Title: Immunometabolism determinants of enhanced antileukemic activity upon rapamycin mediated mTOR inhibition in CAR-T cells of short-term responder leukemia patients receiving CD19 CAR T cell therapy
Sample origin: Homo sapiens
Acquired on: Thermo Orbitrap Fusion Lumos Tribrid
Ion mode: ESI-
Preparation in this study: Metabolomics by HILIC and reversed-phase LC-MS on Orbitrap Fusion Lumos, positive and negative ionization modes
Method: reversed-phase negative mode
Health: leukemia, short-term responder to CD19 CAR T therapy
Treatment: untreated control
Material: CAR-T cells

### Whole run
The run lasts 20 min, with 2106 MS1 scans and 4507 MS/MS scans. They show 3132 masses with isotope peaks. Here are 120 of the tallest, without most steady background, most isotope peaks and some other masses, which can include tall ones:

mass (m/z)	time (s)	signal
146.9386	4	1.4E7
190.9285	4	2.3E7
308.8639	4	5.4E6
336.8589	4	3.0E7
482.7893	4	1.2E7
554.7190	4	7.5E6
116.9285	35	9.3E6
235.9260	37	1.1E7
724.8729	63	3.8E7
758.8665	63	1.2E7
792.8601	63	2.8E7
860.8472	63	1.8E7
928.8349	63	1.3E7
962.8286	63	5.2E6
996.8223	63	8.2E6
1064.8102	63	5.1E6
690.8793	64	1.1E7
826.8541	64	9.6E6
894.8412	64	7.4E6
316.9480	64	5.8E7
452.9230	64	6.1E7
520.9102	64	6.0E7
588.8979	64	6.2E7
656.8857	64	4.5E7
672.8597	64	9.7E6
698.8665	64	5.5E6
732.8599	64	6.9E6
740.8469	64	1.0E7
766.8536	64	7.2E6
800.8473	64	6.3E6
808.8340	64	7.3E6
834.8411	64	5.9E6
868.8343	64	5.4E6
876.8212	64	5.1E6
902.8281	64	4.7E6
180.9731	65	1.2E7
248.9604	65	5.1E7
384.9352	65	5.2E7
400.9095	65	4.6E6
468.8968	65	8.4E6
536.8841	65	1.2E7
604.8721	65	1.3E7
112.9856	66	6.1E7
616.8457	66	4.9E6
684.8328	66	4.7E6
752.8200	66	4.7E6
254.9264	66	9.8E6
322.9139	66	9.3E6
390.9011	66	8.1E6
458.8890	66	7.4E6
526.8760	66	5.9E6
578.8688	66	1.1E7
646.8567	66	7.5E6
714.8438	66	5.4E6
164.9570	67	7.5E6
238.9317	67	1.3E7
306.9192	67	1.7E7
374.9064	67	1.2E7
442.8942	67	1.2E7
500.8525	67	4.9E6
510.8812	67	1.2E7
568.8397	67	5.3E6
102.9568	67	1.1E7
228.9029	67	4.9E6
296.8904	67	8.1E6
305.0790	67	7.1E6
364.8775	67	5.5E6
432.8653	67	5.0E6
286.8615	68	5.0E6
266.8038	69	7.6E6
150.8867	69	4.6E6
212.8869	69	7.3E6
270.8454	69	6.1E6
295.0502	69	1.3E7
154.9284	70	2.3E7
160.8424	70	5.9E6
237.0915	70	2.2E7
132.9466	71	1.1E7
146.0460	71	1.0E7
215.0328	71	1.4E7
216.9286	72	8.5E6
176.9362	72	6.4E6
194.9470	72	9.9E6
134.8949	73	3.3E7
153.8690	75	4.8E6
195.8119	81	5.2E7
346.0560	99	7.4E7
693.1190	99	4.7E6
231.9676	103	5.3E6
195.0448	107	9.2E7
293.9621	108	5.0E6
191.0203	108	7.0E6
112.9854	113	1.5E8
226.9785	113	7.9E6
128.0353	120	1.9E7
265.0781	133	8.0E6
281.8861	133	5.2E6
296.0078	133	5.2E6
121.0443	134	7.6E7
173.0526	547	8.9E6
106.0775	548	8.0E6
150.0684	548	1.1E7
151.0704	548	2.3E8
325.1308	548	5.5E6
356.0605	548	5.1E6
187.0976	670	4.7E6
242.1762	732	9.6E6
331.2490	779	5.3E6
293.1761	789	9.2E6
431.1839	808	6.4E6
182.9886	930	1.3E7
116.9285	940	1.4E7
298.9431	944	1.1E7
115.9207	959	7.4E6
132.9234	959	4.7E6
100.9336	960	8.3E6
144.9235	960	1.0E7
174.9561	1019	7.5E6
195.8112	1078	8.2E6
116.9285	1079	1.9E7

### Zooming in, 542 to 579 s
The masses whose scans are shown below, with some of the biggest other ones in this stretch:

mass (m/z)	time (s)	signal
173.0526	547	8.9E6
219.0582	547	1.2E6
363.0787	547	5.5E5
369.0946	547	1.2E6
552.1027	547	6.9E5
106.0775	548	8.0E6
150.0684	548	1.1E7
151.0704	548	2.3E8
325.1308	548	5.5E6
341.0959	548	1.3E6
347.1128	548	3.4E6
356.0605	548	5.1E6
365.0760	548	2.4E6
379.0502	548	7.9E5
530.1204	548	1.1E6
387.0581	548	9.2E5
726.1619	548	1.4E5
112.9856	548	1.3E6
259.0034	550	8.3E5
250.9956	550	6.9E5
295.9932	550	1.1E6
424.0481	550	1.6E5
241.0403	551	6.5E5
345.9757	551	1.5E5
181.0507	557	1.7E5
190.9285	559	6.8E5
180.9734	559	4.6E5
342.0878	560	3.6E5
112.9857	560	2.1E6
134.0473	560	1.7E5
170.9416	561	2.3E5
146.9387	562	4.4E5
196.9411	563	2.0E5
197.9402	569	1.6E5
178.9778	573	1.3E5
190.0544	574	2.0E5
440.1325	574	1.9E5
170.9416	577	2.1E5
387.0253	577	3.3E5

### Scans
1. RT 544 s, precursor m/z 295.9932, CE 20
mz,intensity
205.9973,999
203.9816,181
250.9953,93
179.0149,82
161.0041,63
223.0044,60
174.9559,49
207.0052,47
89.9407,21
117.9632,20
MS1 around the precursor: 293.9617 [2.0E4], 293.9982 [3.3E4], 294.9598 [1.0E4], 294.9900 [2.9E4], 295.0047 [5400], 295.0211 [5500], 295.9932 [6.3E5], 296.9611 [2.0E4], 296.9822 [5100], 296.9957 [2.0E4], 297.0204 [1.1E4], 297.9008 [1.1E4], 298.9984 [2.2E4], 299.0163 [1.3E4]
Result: Formula candidates: C7H11N3O4PS2- 0.14. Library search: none.

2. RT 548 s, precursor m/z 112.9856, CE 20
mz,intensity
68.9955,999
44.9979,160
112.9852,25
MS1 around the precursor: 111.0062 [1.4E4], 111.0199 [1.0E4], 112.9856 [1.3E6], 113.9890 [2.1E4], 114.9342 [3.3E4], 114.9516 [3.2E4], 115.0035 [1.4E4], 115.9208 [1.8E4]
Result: Tentatively Trifluoroacetic acid, O=C(O)C(F)(F)F or a related isomer (C2HF3O2, [M-H]-). Confidence 0.52. Likely class: Carboxylic acids and derivatives.
Chance of each structure for C2HF3O2 [M-H]-:
Trifluoroacetic acid, O=C(O)C(F)(F)F (49%)
something else (51%)
Assigned peaks:
68.9955 CF3- loss of CO2
112.9852 C2F3O2- (precursor)

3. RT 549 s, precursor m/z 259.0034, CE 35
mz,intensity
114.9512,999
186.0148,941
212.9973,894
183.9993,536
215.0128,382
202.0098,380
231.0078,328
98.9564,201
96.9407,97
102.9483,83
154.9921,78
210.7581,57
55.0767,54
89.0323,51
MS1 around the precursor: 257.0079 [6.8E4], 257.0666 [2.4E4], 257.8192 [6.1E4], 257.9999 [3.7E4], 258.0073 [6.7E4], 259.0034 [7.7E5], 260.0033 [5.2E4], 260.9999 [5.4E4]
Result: Neutral losses: CO to 231.0078, CO2 to 215.0128, CH2O2 to 212.9973. Formula: undetermined. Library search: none.

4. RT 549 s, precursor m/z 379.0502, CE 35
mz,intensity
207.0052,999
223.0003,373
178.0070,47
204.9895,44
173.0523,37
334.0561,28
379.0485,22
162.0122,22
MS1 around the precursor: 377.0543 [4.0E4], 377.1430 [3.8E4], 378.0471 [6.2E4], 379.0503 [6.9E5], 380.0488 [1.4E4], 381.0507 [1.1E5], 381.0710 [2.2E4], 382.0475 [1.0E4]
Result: Formula: undetermined. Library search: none.

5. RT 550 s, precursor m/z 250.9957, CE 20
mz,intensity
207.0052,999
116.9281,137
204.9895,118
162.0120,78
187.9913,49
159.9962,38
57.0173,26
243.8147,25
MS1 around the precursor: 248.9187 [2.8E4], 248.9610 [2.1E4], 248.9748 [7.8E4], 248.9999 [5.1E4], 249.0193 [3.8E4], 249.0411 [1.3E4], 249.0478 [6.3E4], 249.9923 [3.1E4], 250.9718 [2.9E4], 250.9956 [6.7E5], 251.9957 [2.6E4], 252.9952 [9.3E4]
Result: Neutral losses: CO2 to 207.0052, CH2O2 to 204.9895. Formula candidates: C10H7N2O2S2- 0.60. Under C10H7N2O2S2-: peaks explained: 207.0052 C9H7N2S2-, 204.9895 C9H5N2S2-. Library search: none.

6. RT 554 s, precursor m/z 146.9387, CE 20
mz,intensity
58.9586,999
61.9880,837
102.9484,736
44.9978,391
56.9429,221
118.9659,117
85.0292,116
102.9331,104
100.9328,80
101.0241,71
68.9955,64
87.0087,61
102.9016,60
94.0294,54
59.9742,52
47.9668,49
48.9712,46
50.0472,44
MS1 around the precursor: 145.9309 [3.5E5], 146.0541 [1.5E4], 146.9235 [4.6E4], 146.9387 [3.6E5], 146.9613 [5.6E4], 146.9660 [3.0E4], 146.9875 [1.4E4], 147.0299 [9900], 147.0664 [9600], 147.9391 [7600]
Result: Neutral losses: CO2 to 102.9484. Formula: undetermined. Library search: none.

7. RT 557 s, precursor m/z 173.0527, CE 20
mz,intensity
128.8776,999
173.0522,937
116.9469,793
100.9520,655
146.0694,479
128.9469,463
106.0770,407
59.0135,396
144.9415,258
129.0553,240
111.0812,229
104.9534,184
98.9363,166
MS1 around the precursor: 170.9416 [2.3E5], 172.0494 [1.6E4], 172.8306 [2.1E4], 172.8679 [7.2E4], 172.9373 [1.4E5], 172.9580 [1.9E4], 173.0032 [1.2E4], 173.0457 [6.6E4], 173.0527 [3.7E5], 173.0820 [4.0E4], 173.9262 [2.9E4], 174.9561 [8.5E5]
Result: Formula: undetermined. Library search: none. The spectrum may be mixed.

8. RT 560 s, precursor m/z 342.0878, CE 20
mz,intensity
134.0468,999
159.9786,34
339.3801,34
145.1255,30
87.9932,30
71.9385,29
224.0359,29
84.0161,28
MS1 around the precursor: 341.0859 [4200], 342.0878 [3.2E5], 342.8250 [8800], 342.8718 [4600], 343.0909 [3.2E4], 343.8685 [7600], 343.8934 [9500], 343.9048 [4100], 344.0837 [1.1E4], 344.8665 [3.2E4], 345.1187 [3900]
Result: Tentative composition C12H16N5O5S-. Confidence 0.66.
Assigned peaks:
134.0468 C5H4N5-

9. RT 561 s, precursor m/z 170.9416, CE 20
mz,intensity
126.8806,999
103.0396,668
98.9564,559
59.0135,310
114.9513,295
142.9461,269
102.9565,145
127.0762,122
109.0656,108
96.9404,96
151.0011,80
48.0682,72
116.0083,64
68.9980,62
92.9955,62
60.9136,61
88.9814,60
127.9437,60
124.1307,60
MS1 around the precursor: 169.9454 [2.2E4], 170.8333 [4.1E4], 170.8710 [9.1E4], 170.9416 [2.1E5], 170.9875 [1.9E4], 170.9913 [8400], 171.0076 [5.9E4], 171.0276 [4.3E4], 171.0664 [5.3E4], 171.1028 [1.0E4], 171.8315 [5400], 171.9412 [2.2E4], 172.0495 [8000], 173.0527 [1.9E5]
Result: Reads as inorganic or metal-containing ion. Confidence 0.80. The spectrum may be mixed.

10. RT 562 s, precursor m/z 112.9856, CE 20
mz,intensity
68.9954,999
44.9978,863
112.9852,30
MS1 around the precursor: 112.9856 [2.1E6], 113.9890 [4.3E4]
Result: [M-H]- of C2HF3O2, probably Trifluoroacetic acid, O=C(O)C(F)(F)F. Confidence 0.81. Likely class: Carboxylic acids and derivatives.
Chance of each structure for C2HF3O2 [M-H]-:
Trifluoroacetic acid, O=C(O)C(F)(F)F (81%)
something else (19%)
Assigned peaks:
68.9954 CF3- loss of CO2
112.9852 C2F3O2- (precursor)

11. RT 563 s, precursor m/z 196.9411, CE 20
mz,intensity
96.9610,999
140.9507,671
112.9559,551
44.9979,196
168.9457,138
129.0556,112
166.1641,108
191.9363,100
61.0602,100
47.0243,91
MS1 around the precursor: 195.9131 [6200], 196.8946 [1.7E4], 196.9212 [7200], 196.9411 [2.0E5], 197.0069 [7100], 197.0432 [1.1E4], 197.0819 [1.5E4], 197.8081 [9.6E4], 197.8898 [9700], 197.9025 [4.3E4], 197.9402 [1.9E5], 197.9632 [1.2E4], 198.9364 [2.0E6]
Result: Reads as inorganic or metal-containing ion. Confidence 0.80.

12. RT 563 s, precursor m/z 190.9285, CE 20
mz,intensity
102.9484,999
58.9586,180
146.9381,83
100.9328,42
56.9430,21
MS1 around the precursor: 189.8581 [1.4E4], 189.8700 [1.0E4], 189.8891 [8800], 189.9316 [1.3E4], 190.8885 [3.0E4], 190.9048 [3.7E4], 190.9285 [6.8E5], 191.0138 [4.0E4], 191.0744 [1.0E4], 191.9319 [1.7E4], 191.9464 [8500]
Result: Reads as inorganic or metal-containing ion. Confidence 0.80.

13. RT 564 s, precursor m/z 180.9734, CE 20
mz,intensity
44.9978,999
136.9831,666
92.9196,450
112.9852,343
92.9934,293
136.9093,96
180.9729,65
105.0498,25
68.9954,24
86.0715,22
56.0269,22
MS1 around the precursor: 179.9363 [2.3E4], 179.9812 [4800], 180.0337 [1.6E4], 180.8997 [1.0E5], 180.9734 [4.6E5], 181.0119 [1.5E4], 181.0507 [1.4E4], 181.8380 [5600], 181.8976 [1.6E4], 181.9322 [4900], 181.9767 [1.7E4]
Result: Reads as inorganic or metal-containing ion. Confidence 0.80.

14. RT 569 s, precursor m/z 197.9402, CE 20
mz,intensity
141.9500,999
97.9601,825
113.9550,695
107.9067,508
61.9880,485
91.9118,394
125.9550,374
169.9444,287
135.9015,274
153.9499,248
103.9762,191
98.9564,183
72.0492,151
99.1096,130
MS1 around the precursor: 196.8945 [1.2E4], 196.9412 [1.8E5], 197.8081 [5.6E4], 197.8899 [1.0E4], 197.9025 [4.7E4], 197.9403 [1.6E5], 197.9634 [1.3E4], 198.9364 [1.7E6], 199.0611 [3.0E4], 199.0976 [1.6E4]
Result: Reads as inorganic or metal-containing ion. Confidence 0.80.

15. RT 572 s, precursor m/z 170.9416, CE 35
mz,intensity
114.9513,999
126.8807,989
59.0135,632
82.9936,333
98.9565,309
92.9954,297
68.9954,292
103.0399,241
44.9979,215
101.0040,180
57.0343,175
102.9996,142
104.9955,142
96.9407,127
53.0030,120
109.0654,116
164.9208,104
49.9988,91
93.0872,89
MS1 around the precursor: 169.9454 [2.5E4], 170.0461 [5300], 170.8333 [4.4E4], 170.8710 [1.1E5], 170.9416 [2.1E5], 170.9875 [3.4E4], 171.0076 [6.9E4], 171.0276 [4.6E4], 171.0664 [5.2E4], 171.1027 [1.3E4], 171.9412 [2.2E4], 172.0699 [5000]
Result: Reads as inorganic or metal-containing ion. A better scan would help confirm this. Confidence 0.78. The spectrum may be mixed.

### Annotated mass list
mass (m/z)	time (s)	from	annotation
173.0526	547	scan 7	unknown
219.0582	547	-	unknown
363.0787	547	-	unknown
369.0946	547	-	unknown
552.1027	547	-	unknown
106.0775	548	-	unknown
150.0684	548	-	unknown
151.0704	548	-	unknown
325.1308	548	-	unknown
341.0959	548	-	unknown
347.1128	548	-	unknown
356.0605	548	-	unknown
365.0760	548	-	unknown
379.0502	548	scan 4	unknown
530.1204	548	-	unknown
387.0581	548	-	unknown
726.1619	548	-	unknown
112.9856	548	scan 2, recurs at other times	tentatively Trifluoroacetic acid or an isomer, C2HF3O2 [M-H]-, usually a lab contaminant (perhaps background, or a peak's tail)
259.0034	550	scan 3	unknown
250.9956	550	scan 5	unknown
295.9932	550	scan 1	unknown
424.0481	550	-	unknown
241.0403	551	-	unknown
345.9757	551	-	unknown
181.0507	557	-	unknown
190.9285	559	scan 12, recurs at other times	probably an inorganic or metal-containing ion (perhaps background, or a peak's tail)
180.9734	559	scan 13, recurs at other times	probably an inorganic or metal-containing ion (perhaps background, or a peak's tail)
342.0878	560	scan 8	tentatively C12H16N5O5S-
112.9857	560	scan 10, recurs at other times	likely Trifluoroacetic acid, C2HF3O2 [M-H]-, usually a lab contaminant (perhaps background, or a peak's tail)
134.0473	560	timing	probably an in-source fragment of the molecule that gives 342.0878 (tentatively C12H16N5O5S-)
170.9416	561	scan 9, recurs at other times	probably an inorganic or metal-containing ion (perhaps background, or a peak's tail)
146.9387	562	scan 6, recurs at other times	unknown (perhaps background, or a peak's tail)
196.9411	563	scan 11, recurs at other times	probably an inorganic or metal-containing ion (perhaps background, or a peak's tail)
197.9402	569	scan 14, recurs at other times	probably an inorganic or metal-containing ion (perhaps background, or a peak's tail)
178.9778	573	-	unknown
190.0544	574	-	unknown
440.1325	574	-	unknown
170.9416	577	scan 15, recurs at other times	probably an inorganic or metal-containing ion (perhaps background, or a peak's tail)
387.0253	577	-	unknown